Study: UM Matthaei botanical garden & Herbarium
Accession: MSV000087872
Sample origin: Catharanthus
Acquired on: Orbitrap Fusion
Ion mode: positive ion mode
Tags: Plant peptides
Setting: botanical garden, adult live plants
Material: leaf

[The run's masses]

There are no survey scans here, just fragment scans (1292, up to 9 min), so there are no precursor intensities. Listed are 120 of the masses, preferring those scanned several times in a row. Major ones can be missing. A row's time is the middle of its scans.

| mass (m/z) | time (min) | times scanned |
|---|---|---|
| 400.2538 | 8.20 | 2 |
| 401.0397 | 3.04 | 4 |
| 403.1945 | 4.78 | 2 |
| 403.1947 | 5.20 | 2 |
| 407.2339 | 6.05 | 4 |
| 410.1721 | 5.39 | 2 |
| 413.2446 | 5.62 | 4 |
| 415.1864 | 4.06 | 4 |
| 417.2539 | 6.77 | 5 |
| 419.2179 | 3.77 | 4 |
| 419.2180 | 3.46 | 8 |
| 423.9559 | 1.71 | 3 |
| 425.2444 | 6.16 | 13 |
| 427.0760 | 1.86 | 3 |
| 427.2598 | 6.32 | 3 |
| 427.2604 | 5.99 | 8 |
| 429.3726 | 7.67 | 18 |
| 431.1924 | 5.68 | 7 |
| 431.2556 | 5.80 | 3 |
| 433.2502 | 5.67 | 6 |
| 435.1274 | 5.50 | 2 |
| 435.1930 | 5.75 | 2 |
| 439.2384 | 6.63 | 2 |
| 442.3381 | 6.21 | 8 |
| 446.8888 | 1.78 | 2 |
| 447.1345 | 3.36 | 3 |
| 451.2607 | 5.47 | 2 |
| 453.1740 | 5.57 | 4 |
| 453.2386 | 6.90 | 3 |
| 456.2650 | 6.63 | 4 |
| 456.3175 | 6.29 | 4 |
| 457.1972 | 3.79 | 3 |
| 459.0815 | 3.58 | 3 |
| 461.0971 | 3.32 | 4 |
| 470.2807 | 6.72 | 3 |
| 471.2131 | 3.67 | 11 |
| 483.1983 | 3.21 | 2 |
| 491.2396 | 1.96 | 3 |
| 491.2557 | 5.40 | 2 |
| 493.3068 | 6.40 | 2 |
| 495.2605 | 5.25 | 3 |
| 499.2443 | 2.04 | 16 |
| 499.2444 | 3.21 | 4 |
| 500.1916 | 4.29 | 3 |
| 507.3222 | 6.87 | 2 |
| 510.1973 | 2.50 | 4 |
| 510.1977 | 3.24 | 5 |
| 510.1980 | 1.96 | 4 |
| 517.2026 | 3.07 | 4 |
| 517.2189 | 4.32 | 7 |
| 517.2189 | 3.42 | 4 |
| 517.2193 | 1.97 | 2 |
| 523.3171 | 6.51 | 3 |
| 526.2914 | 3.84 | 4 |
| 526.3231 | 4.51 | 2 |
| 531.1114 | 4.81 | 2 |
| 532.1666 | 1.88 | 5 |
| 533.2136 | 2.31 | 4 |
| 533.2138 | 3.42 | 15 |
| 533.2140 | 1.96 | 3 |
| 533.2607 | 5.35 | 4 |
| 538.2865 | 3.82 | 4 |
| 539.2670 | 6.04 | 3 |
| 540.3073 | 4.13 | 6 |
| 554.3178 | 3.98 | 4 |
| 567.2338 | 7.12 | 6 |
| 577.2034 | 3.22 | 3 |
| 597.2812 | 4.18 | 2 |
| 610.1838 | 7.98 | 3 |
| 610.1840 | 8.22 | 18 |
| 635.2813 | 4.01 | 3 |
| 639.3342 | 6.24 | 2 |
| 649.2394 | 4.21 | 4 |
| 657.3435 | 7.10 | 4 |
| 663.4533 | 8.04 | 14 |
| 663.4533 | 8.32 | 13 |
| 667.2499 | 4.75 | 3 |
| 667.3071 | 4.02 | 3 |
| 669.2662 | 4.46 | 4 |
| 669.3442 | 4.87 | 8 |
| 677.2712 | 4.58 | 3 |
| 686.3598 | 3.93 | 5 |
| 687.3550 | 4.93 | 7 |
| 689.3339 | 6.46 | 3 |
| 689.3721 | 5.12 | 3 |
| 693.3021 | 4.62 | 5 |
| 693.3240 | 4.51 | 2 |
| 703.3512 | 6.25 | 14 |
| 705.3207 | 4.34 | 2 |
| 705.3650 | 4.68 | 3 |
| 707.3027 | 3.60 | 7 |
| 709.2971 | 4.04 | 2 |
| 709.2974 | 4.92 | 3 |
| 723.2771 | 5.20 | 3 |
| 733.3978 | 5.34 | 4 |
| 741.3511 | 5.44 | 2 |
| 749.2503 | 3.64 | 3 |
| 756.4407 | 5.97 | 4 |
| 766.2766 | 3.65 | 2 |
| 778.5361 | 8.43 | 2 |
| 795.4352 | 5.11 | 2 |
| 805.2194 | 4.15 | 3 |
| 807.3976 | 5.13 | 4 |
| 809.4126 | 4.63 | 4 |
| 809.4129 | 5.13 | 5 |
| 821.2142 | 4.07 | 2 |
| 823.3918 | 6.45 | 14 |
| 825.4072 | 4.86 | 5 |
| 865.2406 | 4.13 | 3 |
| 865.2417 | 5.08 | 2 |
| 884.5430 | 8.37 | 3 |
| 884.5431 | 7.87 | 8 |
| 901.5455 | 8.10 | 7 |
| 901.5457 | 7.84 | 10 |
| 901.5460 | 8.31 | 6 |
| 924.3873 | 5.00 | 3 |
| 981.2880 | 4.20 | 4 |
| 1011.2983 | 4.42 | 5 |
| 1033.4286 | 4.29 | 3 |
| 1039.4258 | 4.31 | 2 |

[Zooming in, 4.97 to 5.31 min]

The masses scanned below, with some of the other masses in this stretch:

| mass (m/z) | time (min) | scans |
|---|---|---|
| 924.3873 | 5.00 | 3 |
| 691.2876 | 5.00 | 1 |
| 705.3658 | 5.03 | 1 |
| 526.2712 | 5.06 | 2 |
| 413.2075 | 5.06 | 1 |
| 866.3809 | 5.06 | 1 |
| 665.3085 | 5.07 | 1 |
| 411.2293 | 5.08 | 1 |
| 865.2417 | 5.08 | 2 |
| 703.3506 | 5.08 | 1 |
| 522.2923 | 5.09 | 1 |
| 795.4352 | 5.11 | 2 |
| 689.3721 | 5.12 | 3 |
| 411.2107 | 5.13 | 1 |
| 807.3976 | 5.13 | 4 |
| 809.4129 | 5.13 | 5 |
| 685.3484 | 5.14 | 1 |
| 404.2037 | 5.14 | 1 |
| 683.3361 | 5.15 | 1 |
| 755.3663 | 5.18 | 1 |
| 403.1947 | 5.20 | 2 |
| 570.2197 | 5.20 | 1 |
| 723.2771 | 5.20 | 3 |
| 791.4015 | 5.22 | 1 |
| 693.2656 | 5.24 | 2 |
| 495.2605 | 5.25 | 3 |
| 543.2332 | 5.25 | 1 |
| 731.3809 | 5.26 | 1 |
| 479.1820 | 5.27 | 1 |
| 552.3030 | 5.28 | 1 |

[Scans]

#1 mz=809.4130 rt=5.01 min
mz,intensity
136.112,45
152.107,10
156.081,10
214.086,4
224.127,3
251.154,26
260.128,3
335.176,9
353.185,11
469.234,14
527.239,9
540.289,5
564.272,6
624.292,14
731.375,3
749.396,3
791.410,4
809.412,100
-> Likely formula C46H56N4O9 ([M+H]+, ion C46H57N4O9+). (p = 0.79).
Possible structures for C46H56N4O9 [M+H]+ (probability):
  Leurosine, CCC12CN3CCc4c([nH]c5ccccc45)C(C(=O)OC)(c4cc5c(cc4OC)N(C)C4C(O)(C(=O)OC)C(OC(C)=O)C6(CC)C=CCN7CCC54C76)CC(C3)C1O2 14%
  Catharanthamine, CCC12CC3CN(CCc4c([nH]c5ccccc45)C(C(=O)OC)(c4cc5c(cc4OC)N(C)C4C(O)(C(=O)OC)C(OC(C)=O)C6(CC)C=CCN7CCC54C76)C3O1)C2 14%
  CCC1=CC2CC(C(=O)OC)(c3cc4c(cc3OC)N(C)C3C(O)(C(=O)OC)C(OC(C)=O)C5(CC)C=CCN6CCC43C65)c3[nH]c4ccccc4c3CCN(C1)C2O 4%
  CCC1(O)CN2CCc3c([nH]c4ccccc34)C(C(=O)OC)(c3cc4c(cc3OC)N(C)C3C(O)(C(=O)OC)C(OC(C)=O)C5(CC)C=CCN6CCC43C65)C3C(C2)C31 3%
  not listed 65%
Peak assignments:
  809.412: precursor
  624.292: C33H42N3O9+
  527.239: C28H35N2O8+
  469.234: C26H33N2O6+
  353.185: C21H25N2O3+
  335.176: C21H23N2O2+
  260.128: C15H18NO3+
  251.154: C17H19N2+
  214.086: C13H12NO2+
  156.081: C11H10N+
  152.107: C9H14NO+
  136.112: C9H14N+

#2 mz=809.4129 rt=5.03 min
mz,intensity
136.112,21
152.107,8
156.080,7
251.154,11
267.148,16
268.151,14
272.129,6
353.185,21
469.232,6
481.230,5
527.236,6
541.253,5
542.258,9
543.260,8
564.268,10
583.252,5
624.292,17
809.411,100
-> Best ion formula, uncertain: C46H57N4O9+. (p = 0.51).
Peak assignments:
  809.411: precursor
  624.292: C33H42N3O9+
  583.252: C30H37N3O9+•
  564.268: C31H38N3O7+
  542.258: C36H34N2O3+•
  541.253: C29H37N2O8+
  527.236: C35H31N2O3+
  353.185: C21H25N2O3+
  272.129: C16H18NO3+
  268.151: C9H22N3O6+
  267.148: C17H19N2O+
  251.154: C17H19N2+
  156.080: C11H10N+
  152.107: C9H14NO+
  136.112: C9H14N+

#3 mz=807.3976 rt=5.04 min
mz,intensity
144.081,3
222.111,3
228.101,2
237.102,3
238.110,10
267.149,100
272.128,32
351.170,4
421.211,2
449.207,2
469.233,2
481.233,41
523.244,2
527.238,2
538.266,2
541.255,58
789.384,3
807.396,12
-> Likely formula C46H54N4O9 ([M+H]+, ion C46H55N4O9+). (p = 0.87).
Peak assignments:
  807.396: precursor
  541.255: C29H37N2O8+
  481.233: C27H33N2O6+
  272.128: C16H18NO3+
  267.149: C17H19N2O+
  238.110: C15H14N2O+•

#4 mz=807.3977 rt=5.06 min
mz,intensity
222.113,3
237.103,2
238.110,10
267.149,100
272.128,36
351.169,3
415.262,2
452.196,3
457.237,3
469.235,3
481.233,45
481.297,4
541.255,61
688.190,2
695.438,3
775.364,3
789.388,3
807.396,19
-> Likely formula C46H54N4O9 ([M+H]+, ion C46H55N4O9+). (p = 0.87).
Peak assignments:
  807.396: precursor
  541.255: C29H37N2O8+
  481.233: C27H33N2O6+
  272.128: C16H18NO3+
  267.149: C17H19N2O+

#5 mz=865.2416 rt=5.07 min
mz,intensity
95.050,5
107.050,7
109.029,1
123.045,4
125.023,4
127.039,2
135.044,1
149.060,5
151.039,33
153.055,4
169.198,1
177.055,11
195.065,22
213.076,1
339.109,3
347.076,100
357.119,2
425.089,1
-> Low-mass fragments fit 107.050 C7H7O+, 95.050 C6H7O+. Formula: undetermined. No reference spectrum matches.

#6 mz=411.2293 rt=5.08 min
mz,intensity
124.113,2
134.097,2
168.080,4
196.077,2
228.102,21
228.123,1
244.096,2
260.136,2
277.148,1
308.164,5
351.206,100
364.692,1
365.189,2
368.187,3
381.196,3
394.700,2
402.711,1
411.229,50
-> Candidate ion formulas, none certain: C24H31N2O4+, score 0.11. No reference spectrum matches.

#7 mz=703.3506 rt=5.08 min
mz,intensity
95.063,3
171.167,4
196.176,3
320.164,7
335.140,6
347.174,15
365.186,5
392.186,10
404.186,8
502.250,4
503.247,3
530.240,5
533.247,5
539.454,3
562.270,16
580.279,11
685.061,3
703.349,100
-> Best ion formula, uncertain: C42H47N4O6+. (p = 0.51).
Peak assignments:
  703.349: precursor
  580.279: C35H38N3O5+
  562.270: C35H36N3O4+
  533.247: C39H33O2+
  530.240: C31H34N2O6+•
  502.250: C33H32N3O2+
  404.186: C25H26NO4+
  392.186: C24H26NO4+
  365.186: C22H25N2O3+
  347.174: C22H23N2O2+
  335.140: C20H19N2O3+
  320.164: C21H22NO2+

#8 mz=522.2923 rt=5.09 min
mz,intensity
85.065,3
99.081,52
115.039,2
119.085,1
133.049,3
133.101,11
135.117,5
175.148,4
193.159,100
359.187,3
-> Likely formula C24H40O11 ([M+NH4]+, ion C24H44NO11+). (p = 0.98).
Peak assignments:
  193.159: C13H21O+
  135.117: C10H15+
  133.101: C10H13+
  99.081: C6H11O+

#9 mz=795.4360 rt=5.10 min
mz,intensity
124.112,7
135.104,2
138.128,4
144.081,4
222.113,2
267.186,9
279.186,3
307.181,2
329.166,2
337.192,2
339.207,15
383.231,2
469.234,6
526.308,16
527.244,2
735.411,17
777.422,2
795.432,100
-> [M+H]+ of C46H58N4O8; a weak lead is Isoleurosine, CCC1CC2CN(CCc3c([nH]c4ccccc34)C(C(=O)OC)(c3cc4c(cc3OC)N(C)C3C(O)(C(=O)OC)C(OC(C)=O)C5(CC)C=CCN6CCC43C65)C2)C1 or something close to it. (p = 0.52). Likely class: Vinca alkaloids.
Possible structures for C46H58N4O8 [M+H]+ (probability):
  Isoleurosine, CCC1CC2CN(CCc3c([nH]c4ccccc34)C(C(=O)OC)(c3cc4c(cc3OC)N(C)C3C(O)(C(=O)OC)C(OC(C)=O)C5(CC)C=CCN6CCC43C65)C2)C1 38%
  CCC1=CCN2CCC34c5cc(C6(C(=O)OC)CC7CC(CC)CN(CCc8c6[nH]c6ccccc86)C7)c(OC)cc5N(C)C3C(O)(C(=O)OC)C(OC(C)=O)C1C24 5%
  CCC1CC2CN(CCc3c([nH]c4ccccc34)C(COC=O)(c3cc4c(cc3CO)N(C)C3C(O)(C(=O)OC)C(OC(C)=O)C5(CC)C=CCN6CCC43C65)C2)C1 3%
  not listed 54%
Peak assignments:
  795.432: precursor
  777.422: C46H57N4O7+
  735.411: C44H55N4O6+
  527.244: C33H35O6+
  526.308: C33H40N3O3+
  469.234: C26H33N2O6+
  339.207: C21H27N2O2+
  337.192: C21H25N2O2+
  307.181: C20H23N2O+
  279.186: C19H23N2+
  267.186: C18H23N2+
  222.113: C12H16NO3+
  144.081: C10H10N+
  138.128: C9H16N+
  135.104: C9H13N+•
  124.112: C8H14N+

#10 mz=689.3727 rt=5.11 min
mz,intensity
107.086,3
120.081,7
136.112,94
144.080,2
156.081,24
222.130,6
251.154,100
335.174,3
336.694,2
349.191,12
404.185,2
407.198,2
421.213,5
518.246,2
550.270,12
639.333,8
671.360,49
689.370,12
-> Best ion formula, uncertain: C32H58NaO14+. Another ion of the same compound would help confirm this. Much of the strong signal is not assigned to this ion.

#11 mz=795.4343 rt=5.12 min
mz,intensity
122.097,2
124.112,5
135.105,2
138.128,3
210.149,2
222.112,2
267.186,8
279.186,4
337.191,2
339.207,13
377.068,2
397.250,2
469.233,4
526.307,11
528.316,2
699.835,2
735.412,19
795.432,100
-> [M+H]+ of C46H58N4O8; a weak lead is Isoleurosine, CCC1CC2CN(CCc3c([nH]c4ccccc34)C(C(=O)OC)(c3cc4c(cc3OC)N(C)C3C(O)(C(=O)OC)C(OC(C)=O)C5(CC)C=CCN6CCC43C65)C2)C1 or something close to it. (p = 0.52).
Possible structures for C46H58N4O8 [M+H]+ (probability):
  Isoleurosine, CCC1CC2CN(CCc3c([nH]c4ccccc34)C(C(=O)OC)(c3cc4c(cc3OC)N(C)C3C(O)(C(=O)OC)C(OC(C)=O)C5(CC)C=CCN6CCC43C65)C2)C1 38%
  CCC1=CCN2CCC34c5cc(C6(C(=O)OC)CC7CC(CC)CN(CCc8c6[nH]c6ccccc86)C7)c(OC)cc5N(C)C3C(O)(C(=O)OC)C(OC(C)=O)C1C24 5%
  CCC1CC2CN(CCc3c([nH]c4ccccc34)C(COC=O)(c3cc4c(cc3CO)N(C)C3C(O)(C(=O)OC)C(OC(C)=O)C5(CC)C=CCN6CCC43C65)C2)C1 3%
  not listed 54%
Peak assignments:
  795.432: precursor
  735.412: C44H55N4O6+
  526.307: C33H40N3O3+
  469.233: C26H33N2O6+
  397.250: C24H33N2O3+
  339.207: C21H27N2O2+
  337.191: C21H25N2O2+
  279.186: C19H23N2+
  267.186: C18H23N2+
  210.149: C12H20NO2+
  138.128: C9H16N+
  124.112: C8H14N+
  122.097: C8H12N+

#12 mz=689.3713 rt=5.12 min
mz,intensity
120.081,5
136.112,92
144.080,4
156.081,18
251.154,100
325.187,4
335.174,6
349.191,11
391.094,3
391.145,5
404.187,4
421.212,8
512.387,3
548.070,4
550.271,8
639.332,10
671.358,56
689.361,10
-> Best ion formula, uncertain: C32H58NaO14+. Another ion of the same compound would help confirm this. Much of the strong signal is not assigned to this ion.

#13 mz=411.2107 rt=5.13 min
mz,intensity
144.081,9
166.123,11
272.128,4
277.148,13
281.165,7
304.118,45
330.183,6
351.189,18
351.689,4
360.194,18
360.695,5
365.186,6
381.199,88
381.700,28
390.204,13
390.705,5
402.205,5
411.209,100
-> Neutral losses: C2H4O2 to 351.189. Low-mass fragments fit 144.081 C10H10N+. Formula: undetermined. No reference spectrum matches.

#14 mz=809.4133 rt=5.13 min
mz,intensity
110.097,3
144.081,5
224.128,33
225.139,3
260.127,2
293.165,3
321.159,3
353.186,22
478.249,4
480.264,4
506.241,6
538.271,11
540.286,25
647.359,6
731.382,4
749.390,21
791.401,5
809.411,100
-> [M+H]+ of C46H56N4O9; a weak lead is CCC1(O)CN2CCC34C(=Nc5ccccc53)C(C(=O)OC)(c3cc5c(cc3OC)N(C)C3C(O)(C(=O)OC)C(OC(C)=O)C6(CC)C=CCN7CCC53C76)CC(C2)C14 or something close to it. (p = 0.50).
Peak assignments:
  809.411: precursor
  791.401: C46H55N4O8+
  749.390: C44H53N4O7+
  731.382: C44H51N4O6+
  540.286: C33H38N3O4+
  538.271: C33H36N3O4+
  480.264: C31H34N3O2+
  478.249: C31H32N3O2+
  353.186: C21H25N2O3+
  321.159: C20H21N2O2+
  293.165: C19H21N2O+
  225.139: C15H17N2+
  224.128: C12H18NO3+
  144.081: C10H10N+
  110.097: C7H12N+

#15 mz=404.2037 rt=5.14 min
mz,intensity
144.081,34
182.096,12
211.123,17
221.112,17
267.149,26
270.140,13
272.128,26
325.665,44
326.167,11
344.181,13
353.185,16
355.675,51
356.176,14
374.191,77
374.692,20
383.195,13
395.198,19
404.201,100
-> Low-mass fragments fit 144.081 C10H10N+. Formula: undetermined. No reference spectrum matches.

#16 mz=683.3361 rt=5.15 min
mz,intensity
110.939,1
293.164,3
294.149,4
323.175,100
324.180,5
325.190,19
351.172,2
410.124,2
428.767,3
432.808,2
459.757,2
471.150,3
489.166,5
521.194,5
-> Best ion formula, uncertain: C36H52NaO11+. Another ion of the same compound would help confirm this.

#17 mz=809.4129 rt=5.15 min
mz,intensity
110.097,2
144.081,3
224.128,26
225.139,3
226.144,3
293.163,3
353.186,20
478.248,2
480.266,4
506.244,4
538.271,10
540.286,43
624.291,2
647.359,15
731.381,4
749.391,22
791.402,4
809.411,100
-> [M+H]+ of C46H56N4O9; a weak lead is CCC1(O)CN2CCC34C(=Nc5ccccc53)C(C(=O)OC)(c3cc5c(cc3OC)N(C)C3C(O)(C(=O)OC)C(OC(C)=O)C6(CC)C=CCN7CCC53C76)CC(C2)C14 or something close to it. (p = 0.50).
Peak assignments:
  809.411: precursor
  791.402: C46H55N4O8+
  749.391: C44H53N4O7+
  731.381: C44H51N4O6+
  624.291: C33H42N3O9+
  540.286: C33H38N3O4+
  538.271: C33H36N3O4+
  506.244: C32H32N3O3+
  480.266: C31H34N3O2+
  478.248: C31H32N3O2+
  353.186: C21H25N2O3+
  226.144: C12H20NO3+
  225.139: C15H17N2+
  224.128: C12H18NO3+
  144.081: C10H10N+
  110.097: C7H12N+

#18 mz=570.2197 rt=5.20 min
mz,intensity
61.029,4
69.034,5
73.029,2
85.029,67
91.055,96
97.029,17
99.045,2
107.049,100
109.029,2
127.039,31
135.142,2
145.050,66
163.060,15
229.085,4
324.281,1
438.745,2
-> [M+NH4]+ of C26H32O13; a weak lead is O=C(OCc1ccccc1)c1ccccc1OC1OC(COC2OC(CO)C(O)C(O)C2O)C(O)C(O)C1O or something close to it. (p = 0.52).
Possible structures for C26H32O13 [M+NH4]+ (probability):
  O=C(OCc1ccccc1)c1ccccc1OC1OC(COC2OC(CO)C(O)C(O)C2O)C(O)C(O)C1O 18%
  not listed 82%
Peak assignments:
  229.085: C14H13O3+
  163.060: C6H11O5+
  145.050: C6H9O4+
  127.039: C6H7O3+
  107.049: C7H7O+
  97.029: C5H5O2+
  91.055: C7H7+
  85.029: C4H5O2+
  69.034: C4H5O+

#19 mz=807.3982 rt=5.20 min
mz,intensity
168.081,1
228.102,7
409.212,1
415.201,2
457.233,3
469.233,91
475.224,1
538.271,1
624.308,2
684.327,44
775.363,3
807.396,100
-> Likely formula C46H54N4O9 ([M+H]+, ion C46H55N4O9+). (p = 0.94).
Possible structures for C46H54N4O9 [M+H]+ (probability):
  CCC1=CC2CC(C(=O)OC)(c3cc4c(cc3OC)N(C)C3C(O)(C(=O)OC)C(OC(C)=O)C5(CC)C=CCN6CCC43C65)c3[nH]c4ccccc4c3CCN(C1)C2=O 27%
  CCC12CN3CCc4c5n(c6ccccc46)C(C(=O)OC)(c4cc6c(cc4OC)N(C)C4C(O)(C(=O)OC)C(OC(C)=O)C7(CC)C=CCN8CCC64C87)CC(C53)C1O2 9%
  not listed 64%
Peak assignments:
  807.396: precursor
  684.327: C39H46N3O8+
  469.233: C26H33N2O6+
  228.102: C14H14NO2+

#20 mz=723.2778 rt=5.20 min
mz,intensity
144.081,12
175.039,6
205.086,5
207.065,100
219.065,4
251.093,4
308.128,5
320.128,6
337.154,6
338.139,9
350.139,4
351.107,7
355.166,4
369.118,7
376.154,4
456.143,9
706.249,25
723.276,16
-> Low-mass fragments fit 144.081 C10H10N+. Candidate ion formulas, none certain: C37H43N2O13+, score 0.14. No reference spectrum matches.

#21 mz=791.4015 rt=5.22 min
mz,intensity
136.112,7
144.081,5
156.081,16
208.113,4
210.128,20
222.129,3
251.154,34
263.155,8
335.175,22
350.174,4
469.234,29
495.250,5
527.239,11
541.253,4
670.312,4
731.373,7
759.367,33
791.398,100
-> Appears at about the same time as scan 14, and the two masses fit one molecule, C46H56N4O9, as [M+H]+ there and [M+H-H2O]+ here. That would make the ion C46H55N4O8+.
Possible structures (probability):
  CCC1=CC2CC(C(=O)OC)(c3cc4c(cc3OC)N(C)C3C(O)(C(=O)OC)C(OC(C)=O)C5(CC)C=CCN6CCC43C65)C3=Nc4ccccc4C34CCN(C1)C24 as [M+H]+ (in silico) 13%
  CCC1(O)CN2CCc3c([nH]c4ccccc34)C1C(C=C(C(=O)OC)c1cc3c(cc1OC)N(C)C1C(O)(C(=O)OC)C(OC(C)=O)C4(CC)C=CCN5CCC31C54)C2 as [M+H-H2O]+ 3%
  not listed 84%
Peak assignments:
  791.398: precursor
  731.373: C45H51N2O7+
  670.312: C38H44N3O8+
  541.253: C29H37N2O8+
  527.239: C28H35N2O8+
  495.250: C28H35N2O6+
  469.234: C26H33N2O6+
  350.174: C22H24NO3+
  335.175: C21H23N2O2+
  263.155: C18H19N2+
  251.154: C17H19N2+
  210.128: C15H16N+
  208.113: C15H14N+
  156.081: C11H10N+
  144.081: C10H10N+
  136.112: C9H14N+

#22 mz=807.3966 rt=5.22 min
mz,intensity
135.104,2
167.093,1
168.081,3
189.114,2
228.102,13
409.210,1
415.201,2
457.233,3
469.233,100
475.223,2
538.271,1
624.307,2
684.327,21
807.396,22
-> Likely formula C46H54N4O9 ([M+H]+, ion C46H55N4O9+). (p = 0.94).
Possible structures for C46H54N4O9 [M+H]+ (probability):
  CCC1=CC2CC(C(=O)OC)(c3cc4c(cc3OC)N(C)C3C(O)(C(=O)OC)C(OC(C)=O)C5(CC)C=CCN6CCC43C65)c3[nH]c4ccccc4c3CCN(C1)C2=O 27%
  CCC12CN3CCc4c5n(c6ccccc46)C(C(=O)OC)(c4cc6c(cc4OC)N(C)C4C(O)(C(=O)OC)C(OC(C)=O)C7(CC)C=CCN8CCC64C87)CC(C53)C1O2 9%
  not listed 64%
Peak assignments:
  807.396: precursor
  684.327: C39H46N3O8+
  469.233: C26H33N2O6+
  228.102: C14H14NO2+

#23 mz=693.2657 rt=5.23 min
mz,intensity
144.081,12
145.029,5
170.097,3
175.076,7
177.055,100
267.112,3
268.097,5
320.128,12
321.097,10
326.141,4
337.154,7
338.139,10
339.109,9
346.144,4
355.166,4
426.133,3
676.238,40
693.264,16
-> Best ion formula, uncertain: C36H41N2O12+. (p = 0.83). Likely class: Prenol lipids.
Possible structures for C36H40N2O12 [M+H]+ (probability):
  C=CC1C(OC2OC(COC(=O)C=Cc3ccc(O)c(OC)c3)C(O)C(O)C2O)OC=C(C(=O)O)C1CC1NCCc2c1[nH]c1ccccc21 (in silico) 12%
  C=CC1C(OC2OC(COC(=O)C=Cc3ccc(OC)c(O)c3)C(O)C(O)C2O)OC=C(C(=O)O)C1CC1NCCc2c1[nH]c1ccccc21 (in silico) 4%
  not listed 84%
Peak assignments:
  693.264: precursor
  676.238: C36H38NO12+
  355.166: C20H23N2O4+
  339.109: C16H19O8+
  338.139: C20H20NO4+
  337.154: C20H21N2O3+
  321.097: C16H17O7+
  320.128: C20H18NO3+
  268.097: C16H14NO3+
  177.055: C10H9O3+
  175.076: C11H11O2+
  145.029: C9H5O2+
  144.081: C10H10N+

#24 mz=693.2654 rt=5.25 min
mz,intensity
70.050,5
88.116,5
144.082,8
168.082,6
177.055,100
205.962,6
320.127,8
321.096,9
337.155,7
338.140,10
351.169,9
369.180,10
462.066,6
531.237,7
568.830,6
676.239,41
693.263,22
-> Best ion formula, uncertain: C36H41N2O12+. (p = 0.83). Likely class: Prenol lipids.
Possible structures for C36H40N2O12 [M+H]+ (probability):
  C=CC1C(OC2OC(COC(=O)C=Cc3ccc(O)c(OC)c3)C(O)C(O)C2O)OC=C(C(=O)O)C1CC1NCCc2c1[nH]c1ccccc21 (in silico) 12%
  C=CC1C(OC2OC(COC(=O)C=Cc3ccc(OC)c(O)c3)C(O)C(O)C2O)OC=C(C(=O)O)C1CC1NCCc2c1[nH]c1ccccc21 (in silico) 4%
  not listed 84%
Peak assignments:
  693.263: precursor
  676.239: C36H38NO12+
  462.066: C20H16NO12+
  369.180: C21H25N2O4+
  351.169: C21H23N2O3+
  338.140: C20H20NO4+
  337.155: C20H21N2O3+
  321.096: C16H17O7+
  320.127: C20H18NO3+
  177.055: C10H9O3+
  144.082: C10H10N+

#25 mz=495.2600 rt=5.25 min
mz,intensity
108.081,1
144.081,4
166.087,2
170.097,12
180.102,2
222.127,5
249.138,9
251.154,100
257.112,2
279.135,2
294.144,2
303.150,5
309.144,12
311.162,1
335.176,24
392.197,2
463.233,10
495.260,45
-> Best ion formula, uncertain: C27H35N4O5+. (p = 0.66).
Peak assignments:
  495.260: precursor
  463.233: C26H31N4O4+
  335.176: C21H23N2O2+
  309.144: C15H21N2O5+
  303.150: C20H19N2O+
  251.154: C17H19N2+
  249.138: C17H17N2+
  222.127: C16H16N+
  170.097: C12H12N+
  144.081: C10H10N+

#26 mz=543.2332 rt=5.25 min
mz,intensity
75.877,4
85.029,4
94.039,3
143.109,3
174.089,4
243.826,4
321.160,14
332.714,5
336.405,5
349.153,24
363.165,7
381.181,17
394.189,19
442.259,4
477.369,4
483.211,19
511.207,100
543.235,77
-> Neutral losses: CH4O to 511.207, C2H4O2 to 483.211, C6H10O5 to 381.181. Candidate ion formulas, none certain: C28H35N2O9+, score 0.33. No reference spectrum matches.

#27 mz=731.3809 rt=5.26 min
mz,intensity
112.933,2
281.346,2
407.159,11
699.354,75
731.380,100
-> Best ion formula, uncertain: C44H51N4O6+. (p = 0.56).
Possible structures for C44H50N4O6 [M+H]+ (probability):
  COC(=O)C1=C2Nc3ccccc3C23CCN2CC4(CC5CC67CC(=O)CC6CCN6CCC8(c9cccc(OC)c9N(C4)C58O)C67)C4OCCC4(C1)C23 37%
  not listed 63%
Peak assignments:
  731.380: precursor
  699.354: C43H47N4O5+
  407.159: C23H23N2O5+

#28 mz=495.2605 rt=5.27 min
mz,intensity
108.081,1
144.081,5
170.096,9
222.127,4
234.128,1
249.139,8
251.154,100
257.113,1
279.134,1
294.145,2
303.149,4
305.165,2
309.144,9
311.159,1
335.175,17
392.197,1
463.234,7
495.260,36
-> Best ion formula, uncertain: C27H35N4O5+. (p = 0.66).
Peak assignments:
  495.260: precursor
  463.234: C26H31N4O4+
  335.175: C21H23N2O2+
  309.144: C15H21N2O5+
  303.149: C20H19N2O+
  251.154: C17H19N2+
  249.139: C17H17N2+
  222.127: C16H16N+
  170.096: C12H12N+
  144.081: C10H10N+

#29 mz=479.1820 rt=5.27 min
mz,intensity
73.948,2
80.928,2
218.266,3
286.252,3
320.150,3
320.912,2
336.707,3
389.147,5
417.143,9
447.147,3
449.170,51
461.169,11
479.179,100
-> Neutral losses: CH2O to 449.170. Candidate ion formulas, none certain: C26H27N2O7+, score 0.69; C23H27F3N4O2P+, score 0.16. Top candidate: [M+H]+ of C26H26N2O7. Assuming C26H27N2O7+: fragment formulas: 461.169 C26H25N2O6+, 449.170 C25H25N2O6+, 417.143 C24H21N2O5+, 320.150 C17H22NO5+. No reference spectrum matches.

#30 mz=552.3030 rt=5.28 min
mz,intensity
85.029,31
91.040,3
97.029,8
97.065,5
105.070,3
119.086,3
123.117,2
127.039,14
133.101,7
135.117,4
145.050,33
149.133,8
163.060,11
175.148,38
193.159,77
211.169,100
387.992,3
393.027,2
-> Likely formula C25H42O12 ([M+NH4]+, ion C25H46NO12+). (p = 0.95).
Peak assignments:
  211.169: C13H23O2+
  193.159: C13H21O+
  175.148: C13H19+
  163.060: C6H11O5+
  149.133: C11H17+
  145.050: C6H9O4+
  133.101: C10H13+
  127.039: C6H7O3+
  97.065: C6H9O+
  97.029: C5H5O2+
  85.029: C4H5O2+

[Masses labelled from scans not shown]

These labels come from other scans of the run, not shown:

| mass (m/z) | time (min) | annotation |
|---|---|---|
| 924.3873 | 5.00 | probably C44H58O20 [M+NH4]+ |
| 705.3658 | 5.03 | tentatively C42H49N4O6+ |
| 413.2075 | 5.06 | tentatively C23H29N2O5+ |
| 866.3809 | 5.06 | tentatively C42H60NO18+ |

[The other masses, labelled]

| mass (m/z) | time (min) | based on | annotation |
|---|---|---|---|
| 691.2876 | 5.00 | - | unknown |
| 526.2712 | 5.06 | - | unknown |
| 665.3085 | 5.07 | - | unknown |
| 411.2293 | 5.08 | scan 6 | unknown |
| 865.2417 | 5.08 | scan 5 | unknown |
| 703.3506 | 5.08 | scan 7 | tentatively C42H47N4O6+ |
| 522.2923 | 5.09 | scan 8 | probably C24H40O11 [M+NH4]+ |
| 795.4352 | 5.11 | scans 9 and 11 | tentatively Isoleurosine or an isomer, C46H58N4O8 [M+H]+ |
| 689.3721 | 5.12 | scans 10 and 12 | tentatively C32H58NaO14+ (the spectrum may be mixed) |
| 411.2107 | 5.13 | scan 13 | unknown |
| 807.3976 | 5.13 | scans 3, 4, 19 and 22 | probably C46H54N4O9 [M+H]+ |
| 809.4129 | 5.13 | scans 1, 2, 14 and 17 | tentatively CCC1(O)CN2CCC34C(=Nc5ccccc53)C(C(=O)OC)(c3cc5c(cc3OC)N(C)C3C(O)(C(=O)OC)C(OC(C)=O)C6(CC)C=CCN7CCC53C76)CC(C2)C14 or an isomer, C46H56N4O9 [M+H]+ |
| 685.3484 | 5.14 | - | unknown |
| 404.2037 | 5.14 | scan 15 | unknown |
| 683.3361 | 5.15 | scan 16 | tentatively C36H52NaO11+ |
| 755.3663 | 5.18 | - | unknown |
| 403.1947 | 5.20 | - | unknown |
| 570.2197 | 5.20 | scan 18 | tentatively O=C(OCc1ccccc1)c1ccccc1OC1OC(COC2OC(CO)C(O)C(O)C2O)C(O)C(O)C1O or an isomer, C26H32O13 [M+NH4]+ |
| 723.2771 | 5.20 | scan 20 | unknown |
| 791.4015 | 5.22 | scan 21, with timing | probably [M+H-H2O]+ of the molecule that gives 809.4129 (C46H56N4O9) |
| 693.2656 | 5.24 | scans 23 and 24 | tentatively C36H41N2O12+ |
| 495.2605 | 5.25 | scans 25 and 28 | tentatively C27H35N4O5+ |
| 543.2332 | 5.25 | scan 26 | unknown |
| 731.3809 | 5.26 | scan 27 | tentatively C44H51N4O6+ |
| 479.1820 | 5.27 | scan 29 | unknown |
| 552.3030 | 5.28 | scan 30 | probably C25H42O12 [M+NH4]+ |

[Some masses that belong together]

- At 5.13 min, 2 masses probably come from one molecule, tentatively CCC1(O)CN2CCC34C(=Nc5ccccc53)C(C(=O)OC)(c3cc5c(cc3OC)N(C)C3C(O)(C(=O)OC)C(OC(C)=O)C6(CC)C=CCN7CCC53C76)CC(C2)C14 or an isomer (C46H56N4O9): 809.4129 [M+H]+ and 791.4015 [M+H-H2O]+.